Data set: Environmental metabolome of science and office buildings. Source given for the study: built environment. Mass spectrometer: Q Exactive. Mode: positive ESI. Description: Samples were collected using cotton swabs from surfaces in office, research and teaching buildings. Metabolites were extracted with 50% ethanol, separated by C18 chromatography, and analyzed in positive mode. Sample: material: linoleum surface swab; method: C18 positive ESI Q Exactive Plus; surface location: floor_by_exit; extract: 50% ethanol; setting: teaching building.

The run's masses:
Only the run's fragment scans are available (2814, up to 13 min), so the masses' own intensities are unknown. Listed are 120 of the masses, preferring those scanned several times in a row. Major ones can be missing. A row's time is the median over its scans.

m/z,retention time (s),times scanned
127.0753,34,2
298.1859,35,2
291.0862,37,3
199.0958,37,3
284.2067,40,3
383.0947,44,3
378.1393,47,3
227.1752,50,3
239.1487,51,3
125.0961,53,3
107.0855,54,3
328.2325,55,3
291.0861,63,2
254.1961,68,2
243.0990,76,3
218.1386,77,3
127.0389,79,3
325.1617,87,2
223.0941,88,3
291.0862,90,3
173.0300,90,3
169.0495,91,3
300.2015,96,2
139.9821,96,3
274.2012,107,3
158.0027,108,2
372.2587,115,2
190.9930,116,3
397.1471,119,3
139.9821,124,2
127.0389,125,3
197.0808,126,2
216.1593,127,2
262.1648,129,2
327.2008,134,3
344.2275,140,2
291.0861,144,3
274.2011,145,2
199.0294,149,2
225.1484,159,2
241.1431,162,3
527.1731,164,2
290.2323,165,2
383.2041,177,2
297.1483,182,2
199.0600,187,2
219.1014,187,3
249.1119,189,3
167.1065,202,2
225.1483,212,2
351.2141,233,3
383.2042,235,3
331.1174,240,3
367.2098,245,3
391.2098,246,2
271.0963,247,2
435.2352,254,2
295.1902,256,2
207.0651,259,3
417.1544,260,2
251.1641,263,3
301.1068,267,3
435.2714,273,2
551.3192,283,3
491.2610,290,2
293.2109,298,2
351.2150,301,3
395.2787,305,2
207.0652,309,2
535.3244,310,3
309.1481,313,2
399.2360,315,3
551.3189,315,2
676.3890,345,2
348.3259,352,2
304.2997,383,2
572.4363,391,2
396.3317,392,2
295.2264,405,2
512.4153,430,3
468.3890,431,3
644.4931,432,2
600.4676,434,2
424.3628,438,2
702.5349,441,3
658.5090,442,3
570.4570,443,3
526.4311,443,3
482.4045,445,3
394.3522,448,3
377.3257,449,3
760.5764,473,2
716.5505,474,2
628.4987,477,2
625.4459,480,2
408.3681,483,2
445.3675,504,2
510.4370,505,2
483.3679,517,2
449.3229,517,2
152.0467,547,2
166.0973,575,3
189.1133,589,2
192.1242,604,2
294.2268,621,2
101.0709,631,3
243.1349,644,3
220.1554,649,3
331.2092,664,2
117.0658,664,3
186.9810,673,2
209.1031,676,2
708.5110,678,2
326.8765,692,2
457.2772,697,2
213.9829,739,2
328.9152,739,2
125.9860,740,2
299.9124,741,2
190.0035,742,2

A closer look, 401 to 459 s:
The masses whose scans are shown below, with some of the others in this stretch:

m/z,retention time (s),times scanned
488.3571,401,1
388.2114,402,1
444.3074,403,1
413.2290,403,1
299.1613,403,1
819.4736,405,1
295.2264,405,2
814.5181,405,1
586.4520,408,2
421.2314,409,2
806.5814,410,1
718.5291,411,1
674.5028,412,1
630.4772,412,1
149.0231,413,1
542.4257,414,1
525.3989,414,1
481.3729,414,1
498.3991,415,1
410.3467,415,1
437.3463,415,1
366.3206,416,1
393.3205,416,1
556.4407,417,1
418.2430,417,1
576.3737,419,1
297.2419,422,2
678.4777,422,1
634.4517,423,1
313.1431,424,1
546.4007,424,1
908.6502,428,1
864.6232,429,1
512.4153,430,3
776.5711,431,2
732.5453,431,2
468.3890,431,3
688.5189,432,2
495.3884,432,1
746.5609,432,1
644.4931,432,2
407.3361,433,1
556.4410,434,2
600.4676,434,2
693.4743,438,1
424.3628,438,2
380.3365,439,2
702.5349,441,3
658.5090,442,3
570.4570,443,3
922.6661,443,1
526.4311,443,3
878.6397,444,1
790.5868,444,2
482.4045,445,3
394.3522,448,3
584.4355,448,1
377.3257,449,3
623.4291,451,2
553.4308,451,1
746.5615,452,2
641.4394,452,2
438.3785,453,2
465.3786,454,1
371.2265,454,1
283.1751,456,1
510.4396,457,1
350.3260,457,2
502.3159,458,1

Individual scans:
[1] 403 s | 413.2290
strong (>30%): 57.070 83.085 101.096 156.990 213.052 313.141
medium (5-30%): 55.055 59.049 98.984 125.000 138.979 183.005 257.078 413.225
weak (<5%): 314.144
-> Ion C18H38O8P+, likely [M+H]+ of C18H37O8P; structure open.
Candidates for C18H37O8P [M+H]+, with the chance of each: CCCCOCCOP(=O)(OCCOCCCC)OCC(=O)OCCCC (in silico): 0.17; none of these: 0.83
Annotated peaks: m/z 55.055 C4H7+; m/z 57.070 C4H9+; m/z 59.049 C3H7O+; m/z 83.085 C6H11+; m/z 98.984 H4O4P+; m/z 101.096 C6H13O+; m/z 125.000 C2H6O4P+; m/z 138.979 C2H4O5P+; m/z 156.990 C2H6O6P+; m/z 183.005 C4H8O6P+; m/z 213.052 C6H14O6P+; m/z 257.078 C8H18O7P+; m/z 313.141 C12H26O7P+; m/z 413.225 C18H38O8P+ precursor

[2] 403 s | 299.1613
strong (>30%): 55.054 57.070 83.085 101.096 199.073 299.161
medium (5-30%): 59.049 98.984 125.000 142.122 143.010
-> [M+H]+ of Bis(2-butoxyethyl) hydrogen phosphate (C12H27O6P); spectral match. CCCCOCCOP(=O)(O)OCCOCCCC.
Annotated peaks: m/z 55.054 C4H7+; m/z 57.070 C4H9+ (piece *CCCC); m/z 59.049 C3H7O+; m/z 83.085 C6H11+; m/z 98.984 H4O4P+; m/z 101.096 C6H13O+ (piece *CCOCCCC); m/z 143.010 C2H8O5P+; m/z 199.073 C6H16O5P+ (piece *OP(=O)(O)OCCOCCCC); m/z 299.161 C12H28O6P+ precursor

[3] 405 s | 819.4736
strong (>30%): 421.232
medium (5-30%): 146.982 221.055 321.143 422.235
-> Ion formula C36H78NaO14P2+; adduct and structure open.
Annotated peaks: m/z 221.055 C6H15NaO5P+; m/z 321.143 C12H27NaO6P+; m/z 421.232 C18H39NaO7P+

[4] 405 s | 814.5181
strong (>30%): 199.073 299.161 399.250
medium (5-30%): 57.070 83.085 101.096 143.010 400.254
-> Tentatively Tri(butoxyethyl)phosphate, CCCCOCCOP(=O)(OCCOCCCC)OCCOCCCC (C18H39O7P, [2M+NH4]+). Another ion of the same compound would help confirm this.
Annotated peaks: m/z 57.070 C4H9+; m/z 83.085 C6H11+; m/z 101.096 C6H13O+; m/z 143.010 C2H8O5P+; m/z 199.073 C6H16O5P+; m/z 299.161 C12H28O6P+; m/z 399.250 C18H40O7P+

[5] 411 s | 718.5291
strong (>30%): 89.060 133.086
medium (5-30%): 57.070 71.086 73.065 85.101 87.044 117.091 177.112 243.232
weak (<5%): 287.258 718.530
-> Ion C35H76NO13+, likely [M+NH4]+ of C35H72O13; structure open.
Candidates for C35H72O13 [M+NH4]+, with the chance of each: CCCCCCCCCCCOCCOCCOCCOCCOCCOCCOCCOCCOCCOCCOCCOCCO: 0.48; none of these: 0.52
Annotated peaks: m/z 57.070 C4H9+; m/z 71.086 C5H11+; m/z 73.065 C4H9O+; m/z 85.101 C6H13+; m/z 87.044 C4H7O2+; m/z 89.060 C4H9O2+; m/z 117.091 C6H13O2+; m/z 133.086 C6H13O3+; m/z 177.112 C8H17O4+; m/z 243.232 C15H31O2+; m/z 287.258 C17H35O3+; m/z 718.530 C35H76NO13+ precursor

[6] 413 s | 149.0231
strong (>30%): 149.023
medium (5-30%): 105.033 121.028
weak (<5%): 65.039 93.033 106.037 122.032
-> Ion formula C8H5O3+; adduct and structure open.
Annotated peaks: m/z 65.039 C5H5+ loss of C3O3; m/z 93.033 C6H5O+ loss of C2O2; m/z 105.033 C7H5O+ loss of CO2; m/z 121.028 C7H5O2+ loss of CO; m/z 149.023 C8H5O3+ precursor

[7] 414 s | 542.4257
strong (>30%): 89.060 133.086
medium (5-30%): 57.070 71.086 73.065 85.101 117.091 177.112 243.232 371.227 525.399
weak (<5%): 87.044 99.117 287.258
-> Tentatively CCCCCCCCCCCOCCOCCOCCOCCOCCOCCOCCOCCO or a related isomer (C27H56O9, [M+NH4]+).
Annotated peaks: m/z 57.070 C4H9+; m/z 71.086 C5H11+; m/z 73.065 C4H9O+; m/z 85.101 C6H13+; m/z 87.044 C4H7O2+; m/z 89.060 C4H9O2+; m/z 99.117 C7H15+; m/z 117.091 C6H13O2+; m/z 133.086 C6H13O3+; m/z 177.112 C8H17O4+; m/z 243.232 C15H31O2+; m/z 287.258 C17H35O3+; m/z 371.227 C16H35O9+; m/z 525.399 C27H57O9+ loss of NH3

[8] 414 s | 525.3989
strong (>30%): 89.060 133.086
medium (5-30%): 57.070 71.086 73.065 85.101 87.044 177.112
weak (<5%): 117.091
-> Elutes with scan 7, and the two masses fit one molecule, C27H56O9, as [M+NH4]+ there and [M+H]+ here. So this ion is probably C27H57O9+.
Annotated peaks: m/z 57.070 C4H9+; m/z 71.086 C5H11+; m/z 73.065 C4H9O+; m/z 85.101 C6H13+; m/z 87.044 C4H7O2+; m/z 89.060 C4H9O2+; m/z 117.091 C6H13O2+; m/z 133.086 C6H13O3+; m/z 177.112 C8H17O4+

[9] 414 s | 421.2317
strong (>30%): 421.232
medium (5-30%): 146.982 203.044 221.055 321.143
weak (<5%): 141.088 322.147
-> Ion C18H39NaO7P+, likely [M+Na]+ of C18H39O7P; structure open.
Candidates for C18H39O7P [M+Na]+, with the chance of each: Tri(butoxyethyl)phosphate, CCCCOCCOP(=O)(OCCOCCCC)OCCOCCCC: 0.17; none of these: 0.83
Annotated peaks: m/z 141.088 C6H14NaO2+; m/z 146.982 C2H5NaO4P+; m/z 203.044 C6H13NaO4P+; m/z 221.055 C6H15NaO5P+; m/z 321.143 C12H27NaO6P+; m/z 421.232 C18H39NaO7P+ precursor

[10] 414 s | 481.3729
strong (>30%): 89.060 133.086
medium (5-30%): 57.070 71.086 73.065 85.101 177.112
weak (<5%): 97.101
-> Ion formula C25H53O8+; adduct and structure open. Class: Organooxygen compounds.
Annotated peaks: m/z 57.070 C4H9+; m/z 71.086 C5H11+; m/z 73.065 C4H9O+; m/z 85.101 C6H13+; m/z 89.060 C4H9O2+; m/z 97.101 C7H13+; m/z 133.086 C6H13O3+; m/z 177.112 C8H17O4+

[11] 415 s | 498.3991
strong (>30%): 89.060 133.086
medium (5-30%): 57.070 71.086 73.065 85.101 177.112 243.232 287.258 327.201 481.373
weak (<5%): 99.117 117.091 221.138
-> Tentatively CCCCCCCCCCCOCCOCCOCCOCCOCCOCCOCCO or a related isomer (C25H52O8, [M+NH4]+).
Annotated peaks: m/z 57.070 C4H9+; m/z 71.086 C5H11+; m/z 73.065 C4H9O+; m/z 85.101 C6H13+; m/z 89.060 C4H9O2+; m/z 99.117 C7H15+; m/z 117.091 C6H13O2+; m/z 133.086 C6H13O3+; m/z 177.112 C8H17O4+; m/z 221.138 C10H21O5+; m/z 243.232 C15H31O2+; m/z 327.201 C14H31O8+; m/z 481.373 C25H53O8+ loss of NH3

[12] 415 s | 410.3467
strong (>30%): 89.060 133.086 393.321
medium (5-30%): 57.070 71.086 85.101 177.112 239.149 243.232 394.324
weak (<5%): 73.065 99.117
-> Tentatively 2-[2-[2-[2-(2-undecoxyethoxy)ethoxy]ethoxy]ethoxy]ethanol, CCCCCCCCCCCOCCOCCOCCOCCOCCO or a related isomer (C21H44O6, [M+NH4]+). Class: Organooxygen compounds.
Annotated peaks: m/z 57.070 C4H9+; m/z 71.086 C5H11+; m/z 73.065 C4H9O+; m/z 85.101 C6H13+; m/z 99.117 C7H15+; m/z 239.149 C10H23O6+; m/z 393.321 C21H45O6+ loss of NH3

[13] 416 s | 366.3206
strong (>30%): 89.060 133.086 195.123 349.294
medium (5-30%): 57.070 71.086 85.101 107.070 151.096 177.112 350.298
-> Ion C19H44NO5+, likely [M+NH4]+ of C19H40O5; structure open.
Candidates for C19H40O5 [M+NH4]+, with the chance of each: 2-[2-[2-(2-undecoxyethoxy)ethoxy]ethoxy]ethanol, CCCCCCCCCCCOCCOCCOCCOCCO: 0.50; 2-[2-[2-[2-(9-methyldecoxy)ethoxy]ethoxy]ethoxy]ethanol, CC(C)CCCCCCCCOCCOCCOCCOCCO: 0.04; none of these: 0.46
Annotated peaks: m/z 57.070 C4H9+; m/z 71.086 C5H11+; m/z 85.101 C6H13+; m/z 107.070 C4H11O3+; m/z 151.096 C6H15O4+; m/z 195.123 C8H19O5+; m/z 349.294 C19H41O5+ loss of NH3

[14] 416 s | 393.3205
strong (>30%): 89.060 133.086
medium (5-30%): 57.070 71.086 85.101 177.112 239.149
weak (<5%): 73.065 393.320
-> Appears at about the same time as scan 12, and together they fit one molecule, C21H44O6, as [M+NH4]+ there and [M+H]+ here. That would make the ion C21H45O6+.
Annotated peaks: m/z 57.070 C4H9+; m/z 71.086 C5H11+; m/z 73.065 C4H9O+; m/z 85.101 C6H13+; m/z 239.149 C10H23O6+; m/z 393.320 C21H45O6+ precursor

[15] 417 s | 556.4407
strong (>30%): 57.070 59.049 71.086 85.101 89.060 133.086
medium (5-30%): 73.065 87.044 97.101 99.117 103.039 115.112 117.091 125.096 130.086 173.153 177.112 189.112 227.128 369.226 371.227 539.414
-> Ion formula C28H62NO9+; adduct and structure open.
Annotated peaks: m/z 57.070 C4H9+; m/z 59.049 C3H7O+; m/z 71.086 C5H11+; m/z 73.065 C4H9O+; m/z 85.101 C6H13+; m/z 87.044 C4H7O2+; m/z 89.060 C4H9O2+; m/z 97.101 C7H13+; m/z 99.117 C7H15+; m/z 103.039 C4H7O3+; m/z 115.112 C7H15O+; m/z 117.091 C6H13O2+; m/z 125.096 C8H13O+; m/z 133.086 C6H13O3+; m/z 173.153 C10H21O2+; m/z 177.112 C8H17O4+; m/z 189.112 C9H17O4+; m/z 227.128 C12H19O4+; m/z 371.227 C16H35O9+; m/z 539.414 C28H59O9+ loss of NH3

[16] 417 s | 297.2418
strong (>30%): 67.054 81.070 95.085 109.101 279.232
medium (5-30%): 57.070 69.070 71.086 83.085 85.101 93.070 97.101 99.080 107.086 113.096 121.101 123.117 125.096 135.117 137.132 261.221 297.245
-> Ion formula C18H33O3+; adduct and structure open. May be an in-source fragment.
Annotated peaks: m/z 57.070 C4H9+; m/z 67.054 C5H7+; m/z 69.070 C5H9+; m/z 71.086 C5H11+; m/z 81.070 C6H9+; m/z 83.085 C6H11+; m/z 85.101 C6H13+; m/z 93.070 C7H9+; m/z 95.085 C7H11+; m/z 97.101 C7H13+; m/z 99.080 C6H11O+; m/z 107.086 C8H11+; m/z 109.101 C8H13+; m/z 113.096 C7H13O+; m/z 121.101 C9H13+; m/z 123.117 C9H15+; m/z 125.096 C8H13O+; m/z 135.117 C10H15+; m/z 137.132 C10H17+; m/z 261.221 C18H29O+ loss of 2 H2O; m/z 279.232 C18H31O2+ loss of H2O; m/z 297.245 C18H33O3+ precursor

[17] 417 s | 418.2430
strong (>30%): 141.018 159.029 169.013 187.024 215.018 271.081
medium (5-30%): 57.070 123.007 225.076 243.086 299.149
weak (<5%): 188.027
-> Ion C20H36NO8+, likely [M+NH4]+ of C20H32O8; structure open.
Annotated peaks: m/z 57.070 C4H9+; m/z 141.018 C6H5O4+; m/z 159.029 C6H7O5+; m/z 169.013 C7H5O5+; m/z 187.024 C7H7O6+; m/z 215.018 C8H7O7+; m/z 225.076 C11H13O5+; m/z 243.086 C11H15O6+; m/z 299.149 C15H23O6+

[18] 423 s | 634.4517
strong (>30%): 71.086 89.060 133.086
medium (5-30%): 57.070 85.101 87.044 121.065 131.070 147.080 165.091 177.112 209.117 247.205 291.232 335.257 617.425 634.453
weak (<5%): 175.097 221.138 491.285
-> [M+NH4]+ of Nonoxynol-9 (C33H60O10); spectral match. CCCCCCCCCc1ccc(OCCOCCOCCOCCOCCOCCOCCOCCOCCO)cc1.
Annotated peaks: m/z 57.070 C4H9+ (piece *CCCC); m/z 71.086 C5H11+ (piece *CCCCC); m/z 85.101 C6H13+ (piece *CCCCCC); m/z 87.044 C4H7O2+; m/z 89.060 C4H9O2+ (piece *CCOCCO); m/z 121.065 C8H9O+; m/z 131.070 C6H11O3+; m/z 133.086 C6H13O3+ (piece *CCOCCOCCO); m/z 147.080 C10H11O+; m/z 165.091 C10H13O2+; m/z 175.097 C8H15O4+; m/z 177.112 C8H17O4+ (piece *CCOCCOCCOCCO); m/z 209.117 C12H17O3+; m/z 221.138 C10H21O5+ (piece *CCOCCOCCOCCOCCO); m/z 247.205 C17H27O+ (piece *CCOc1ccc(CCCCCCCCC)cc1); m/z 291.232 C19H31O2+ (piece *CCOCCOc1ccc(CCCCCCCCC)cc1); m/z 335.257 C21H35O3+ (piece *CCOCCOCCOc1ccc(CCCCCCCCC)cc1); m/z 491.285 C24H43O10+ (piece *c1ccc(OCCOCCOCCOCCOCCOCCOCCOCCOCCO)cc1); m/z 617.425 C33H61O10+ loss of NH3; m/z 634.453 C33H64NO10+ precursor

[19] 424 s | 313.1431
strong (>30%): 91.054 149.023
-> Benzyl butyl phthalate, CCCCOC(=O)c1ccccc1C(=O)OCc1ccccc1 or a close isomer (C19H20O4, [M+H]+).
Candidates for C19H20O4 [M+H]+, with the chance of each: Benzyl butyl phthalate, CCCCOC(=O)c1ccccc1C(=O)OCc1ccccc1: 0.40; none of these: 0.60
Annotated peaks: m/z 91.054 C7H7+; m/z 149.023 C8H5O3+

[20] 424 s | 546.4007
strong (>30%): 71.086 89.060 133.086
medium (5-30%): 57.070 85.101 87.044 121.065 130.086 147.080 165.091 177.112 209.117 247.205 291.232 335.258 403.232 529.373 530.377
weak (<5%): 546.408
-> Ion formula C29H56NO8+; adduct and structure open.
Annotated peaks: m/z 57.070 C4H9+; m/z 71.086 C5H11+; m/z 85.101 C6H13+; m/z 87.044 C4H7O2+; m/z 121.065 C8H9O+; m/z 147.080 C10H11O+; m/z 165.091 C10H13O2+; m/z 209.117 C12H17O3+; m/z 247.205 C17H27O+; m/z 291.232 C19H31O2+; m/z 403.232 C20H35O8+; m/z 529.373 C29H53O8+ loss of NH3

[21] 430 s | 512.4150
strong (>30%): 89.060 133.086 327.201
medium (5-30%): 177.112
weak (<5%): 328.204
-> Ion C26H58NO8+, likely [M+NH4]+ of C26H54O8; structure open.
Annotated peaks: m/z 89.060 C4H9O2+; m/z 133.086 C6H13O3+; m/z 177.112 C8H17O4+; m/z 327.201 C14H31O8+

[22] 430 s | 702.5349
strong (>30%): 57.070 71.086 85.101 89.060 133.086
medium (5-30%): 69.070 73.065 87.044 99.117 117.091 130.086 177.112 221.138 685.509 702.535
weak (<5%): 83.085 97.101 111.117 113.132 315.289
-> Ion C35H76NO12+, likely [M+NH4]+ of C35H72O12; structure open. Class: Organooxygen compounds.
Annotated peaks: m/z 57.070 C4H9+; m/z 69.070 C5H9+; m/z 71.086 C5H11+; m/z 73.065 C4H9O+; m/z 83.085 C6H11+; m/z 85.101 C6H13+; m/z 87.044 C4H7O2+; m/z 89.060 C4H9O2+; m/z 97.101 C7H13+; m/z 99.117 C7H15+; m/z 111.117 C8H15+; m/z 113.132 C8H17+; m/z 117.091 C6H13O2+; m/z 133.086 C6H13O3+; m/z 177.112 C8H17O4+; m/z 221.138 C10H21O5+; m/z 315.289 C19H39O3+; m/z 685.509 C35H73O12+ loss of NH3; m/z 702.535 C35H76NO12+ precursor

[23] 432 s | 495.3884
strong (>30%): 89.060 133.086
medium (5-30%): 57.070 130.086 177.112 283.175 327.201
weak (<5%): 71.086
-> Elutes with scan 21, and together they fit one molecule, C26H54O8, as [M+NH4]+ there and [M+H]+ here. That would make the ion C26H55O8+.
Annotated peaks: m/z 57.070 C4H9+; m/z 71.086 C5H11+; m/z 89.060 C4H9O2+; m/z 133.086 C6H13O3+; m/z 177.112 C8H17O4+; m/z 283.175 C12H27O7+; m/z 327.201 C14H31O8+

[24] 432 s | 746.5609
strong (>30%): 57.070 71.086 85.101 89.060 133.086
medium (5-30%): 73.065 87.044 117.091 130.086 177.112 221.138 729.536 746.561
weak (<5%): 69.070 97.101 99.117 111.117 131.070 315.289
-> Ion C37H80NO13+, likely [M+NH4]+ of C37H76O13; structure open.
Annotated peaks: m/z 57.070 C4H9+; m/z 69.070 C5H9+; m/z 71.086 C5H11+; m/z 73.065 C4H9O+; m/z 85.101 C6H13+; m/z 87.044 C4H7O2+; m/z 89.060 C4H9O2+; m/z 97.101 C7H13+; m/z 99.117 C7H15+; m/z 111.117 C8H15+; m/z 117.091 C6H13O2+; m/z 131.070 C6H11O3+; m/z 133.086 C6H13O3+; m/z 177.112 C8H17O4+; m/z 221.138 C10H21O5+; m/z 315.289 C19H39O3+; m/z 729.536 C37H77O13+ loss of NH3; m/z 746.561 C37H80NO13+ precursor

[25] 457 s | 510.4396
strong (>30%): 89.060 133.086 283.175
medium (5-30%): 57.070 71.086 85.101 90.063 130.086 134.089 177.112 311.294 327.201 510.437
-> Fragments with one fitting formula: 133.086 C6H13O3+, 130.086 C6H12NO2+, 89.060 C4H9O2+, 85.101 C6H13+, 71.086 C5H11+, 57.070 C4H9+. Possible markers: 133.086 (polyethylene glycol unit), 89.060 (polyethylene glycol unit).

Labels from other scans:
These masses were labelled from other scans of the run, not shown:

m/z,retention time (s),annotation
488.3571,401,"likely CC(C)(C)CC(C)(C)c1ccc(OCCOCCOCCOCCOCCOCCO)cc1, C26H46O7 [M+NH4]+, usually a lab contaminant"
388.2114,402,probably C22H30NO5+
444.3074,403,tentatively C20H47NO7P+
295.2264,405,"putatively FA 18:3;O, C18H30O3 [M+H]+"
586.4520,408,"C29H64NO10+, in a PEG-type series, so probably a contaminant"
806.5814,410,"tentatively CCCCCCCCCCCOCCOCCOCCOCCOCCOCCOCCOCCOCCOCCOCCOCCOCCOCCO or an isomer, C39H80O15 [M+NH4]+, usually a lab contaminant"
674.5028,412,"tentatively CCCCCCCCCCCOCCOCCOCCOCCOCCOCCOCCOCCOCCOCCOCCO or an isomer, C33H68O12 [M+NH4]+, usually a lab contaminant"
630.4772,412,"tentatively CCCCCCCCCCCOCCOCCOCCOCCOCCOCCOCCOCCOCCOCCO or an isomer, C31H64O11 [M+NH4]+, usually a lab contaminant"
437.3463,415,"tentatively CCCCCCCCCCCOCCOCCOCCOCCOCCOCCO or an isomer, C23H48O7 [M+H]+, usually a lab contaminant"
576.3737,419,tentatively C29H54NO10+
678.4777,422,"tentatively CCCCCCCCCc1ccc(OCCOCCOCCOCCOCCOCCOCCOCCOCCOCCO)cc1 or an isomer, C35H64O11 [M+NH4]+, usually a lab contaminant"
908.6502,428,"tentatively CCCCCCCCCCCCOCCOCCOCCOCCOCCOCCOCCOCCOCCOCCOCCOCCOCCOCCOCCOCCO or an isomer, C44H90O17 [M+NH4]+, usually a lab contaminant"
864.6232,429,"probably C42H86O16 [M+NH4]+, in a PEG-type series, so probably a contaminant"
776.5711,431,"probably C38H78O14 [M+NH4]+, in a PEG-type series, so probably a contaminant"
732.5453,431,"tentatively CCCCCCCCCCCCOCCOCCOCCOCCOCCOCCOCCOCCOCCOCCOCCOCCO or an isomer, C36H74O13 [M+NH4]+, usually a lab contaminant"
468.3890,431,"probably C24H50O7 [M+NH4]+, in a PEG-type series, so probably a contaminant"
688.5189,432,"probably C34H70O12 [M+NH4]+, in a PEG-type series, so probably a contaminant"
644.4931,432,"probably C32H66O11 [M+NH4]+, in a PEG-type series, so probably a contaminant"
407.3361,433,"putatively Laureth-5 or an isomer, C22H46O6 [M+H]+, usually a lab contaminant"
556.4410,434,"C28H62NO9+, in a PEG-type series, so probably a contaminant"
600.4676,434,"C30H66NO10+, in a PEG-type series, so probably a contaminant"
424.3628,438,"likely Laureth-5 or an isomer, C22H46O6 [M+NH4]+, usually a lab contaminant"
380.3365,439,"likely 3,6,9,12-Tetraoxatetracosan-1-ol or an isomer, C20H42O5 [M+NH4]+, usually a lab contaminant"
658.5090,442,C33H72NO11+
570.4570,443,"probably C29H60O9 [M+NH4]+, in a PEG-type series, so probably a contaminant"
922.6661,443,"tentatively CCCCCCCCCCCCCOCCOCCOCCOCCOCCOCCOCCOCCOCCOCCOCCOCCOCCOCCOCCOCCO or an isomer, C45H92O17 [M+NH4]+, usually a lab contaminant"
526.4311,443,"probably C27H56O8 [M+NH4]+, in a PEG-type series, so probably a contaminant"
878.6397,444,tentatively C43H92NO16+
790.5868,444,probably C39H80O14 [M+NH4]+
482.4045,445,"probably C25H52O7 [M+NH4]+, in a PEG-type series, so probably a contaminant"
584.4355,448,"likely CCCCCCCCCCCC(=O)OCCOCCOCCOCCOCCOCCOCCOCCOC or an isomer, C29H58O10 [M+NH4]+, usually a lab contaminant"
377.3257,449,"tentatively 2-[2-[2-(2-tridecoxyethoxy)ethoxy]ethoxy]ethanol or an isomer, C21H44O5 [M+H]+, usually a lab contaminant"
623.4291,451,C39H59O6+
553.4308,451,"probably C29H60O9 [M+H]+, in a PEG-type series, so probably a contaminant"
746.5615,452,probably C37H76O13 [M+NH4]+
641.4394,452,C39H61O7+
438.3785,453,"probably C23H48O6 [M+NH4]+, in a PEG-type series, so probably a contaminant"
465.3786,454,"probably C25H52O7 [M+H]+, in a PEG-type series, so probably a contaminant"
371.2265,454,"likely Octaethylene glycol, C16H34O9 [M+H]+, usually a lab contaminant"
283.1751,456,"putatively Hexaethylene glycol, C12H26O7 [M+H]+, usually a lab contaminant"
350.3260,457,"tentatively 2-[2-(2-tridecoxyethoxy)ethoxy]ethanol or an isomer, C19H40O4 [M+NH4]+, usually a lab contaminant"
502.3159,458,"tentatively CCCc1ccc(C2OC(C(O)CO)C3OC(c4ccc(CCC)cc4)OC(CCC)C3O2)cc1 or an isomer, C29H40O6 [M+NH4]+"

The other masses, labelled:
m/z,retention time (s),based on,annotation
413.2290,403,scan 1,probably C18H37O8P [M+H]+
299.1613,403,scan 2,"putatively Bis(2-butoxyethyl) hydrogen phosphate, C12H27O6P [M+H]+, usually a lab contaminant"
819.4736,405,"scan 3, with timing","probably [2M+Na]+ of the molecule that gives 814.5181 (tentatively Tri(butoxyethyl)phosphate), usually a lab contaminant"
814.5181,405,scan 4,"tentatively Tri(butoxyethyl)phosphate, C18H39O7P [2M+NH4]+, usually a lab contaminant"
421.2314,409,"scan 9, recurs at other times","probably C18H39O7P [M+Na]+ (perhaps background, or a peak's tail)"
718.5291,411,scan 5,"probably C35H72O13 [M+NH4]+, in a PEG-type series, so probably a contaminant"
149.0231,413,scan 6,C8H5O3+
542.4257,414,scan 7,"tentatively CCCCCCCCCCCOCCOCCOCCOCCOCCOCCOCCOCCO or an isomer, C27H56O9 [M+NH4]+, usually a lab contaminant"
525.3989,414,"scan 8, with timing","probably [M+H]+ of the molecule that gives 542.4257 (tentatively CCCCCCCCCCCOCCOCCOCCOCCOCCOCCOCCOCCO or an isomer), usually a lab contaminant"
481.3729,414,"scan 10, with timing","probably [M+H]+ of the molecule that gives 498.3991 (tentatively CCCCCCCCCCCOCCOCCOCCOCCOCCOCCOCCO or an isomer), usually a lab contaminant"
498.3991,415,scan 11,"tentatively CCCCCCCCCCCOCCOCCOCCOCCOCCOCCOCCO or an isomer, C25H52O8 [M+NH4]+, usually a lab contaminant"
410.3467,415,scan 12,"tentatively 2-[2-[2-[2-(2-undecoxyethoxy)ethoxy]ethoxy]ethoxy]ethanol or an isomer, C21H44O6 [M+NH4]+, usually a lab contaminant"
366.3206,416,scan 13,"probably C19H40O5 [M+NH4]+, in a PEG-type series, so probably a contaminant"
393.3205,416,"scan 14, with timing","probably [M+H]+ of the molecule that gives 410.3467 (C21H44O6), usually a lab contaminant"
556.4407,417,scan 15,"C28H62NO9+, in a PEG-type series, so probably a contaminant"
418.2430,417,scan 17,probably C20H32O8 [M+NH4]+
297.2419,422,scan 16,C18H33O3+
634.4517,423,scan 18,"putatively Nonoxynol-9, C33H60O10 [M+NH4]+, usually a lab contaminant"
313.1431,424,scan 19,"Benzyl butyl phthalate or an isomer, C19H20O4 [M+H]+, usually a lab contaminant"
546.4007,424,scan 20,"C29H56NO8+, in a PEG-type series, so probably a contaminant"
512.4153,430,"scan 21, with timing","probably [M+NH4]+ of the molecule that gives 495.3884 (C26H54O8), in a PEG-type series, so probably a contaminant"
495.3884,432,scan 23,"probably C26H54O8 [M+H]+, in a PEG-type series, so probably a contaminant"
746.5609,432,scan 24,probably C37H76O13 [M+NH4]+
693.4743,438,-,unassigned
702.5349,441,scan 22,probably C35H72O12 [M+NH4]+
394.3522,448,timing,"probably [M+NH4]+ of the molecule that gives 377.3257 (C21H44O5), usually a lab contaminant"
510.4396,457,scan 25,unassigned

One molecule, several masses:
- At 405 s, 2 masses probably come from one molecule, tentatively Tri(butoxyethyl)phosphate (C18H39O7P), usually a lab contaminant: 814.5181 [2M+NH4]+ and 819.4736 [2M+Na]+.
- At 414 s, 2 masses probably come from one molecule, tentatively CCCCCCCCCCCOCCOCCOCCOCCOCCOCCOCCOCCO or an isomer (C27H56O9), usually a lab contaminant: 542.4257 [M+NH4]+ and 525.3989 [M+H]+.
- At 415 s, 2 masses probably come from one molecule, tentatively CCCCCCCCCCCOCCOCCOCCOCCOCCOCCOCCO or an isomer (C25H52O8), usually a lab contaminant: 498.3991 [M+NH4]+ and 481.3729 [M+H]+.
- At 415 s, 2 masses probably come from one molecule, tentatively 2-[2-[2-[2-(2-undecoxyethoxy)ethoxy]ethoxy]ethoxy]ethanol or an isomer (C21H44O6), usually a lab contaminant: 410.3467 [M+NH4]+ and 393.3205 [M+H]+.
- At 432 s, 2 masses probably come from one molecule, C26H54O8, in a PEG-type series, so probably a contaminant: 495.3884 [M+H]+ and 512.4153 [M+NH4]+.
- At 449 s, 2 masses probably come from one molecule, tentatively 2-[2-[2-(2-tridecoxyethoxy)ethoxy]ethoxy]ethanol or an isomer (C21H44O5), usually a lab contaminant: 377.3257 [M+H]+ and 394.3522 [M+NH4]+.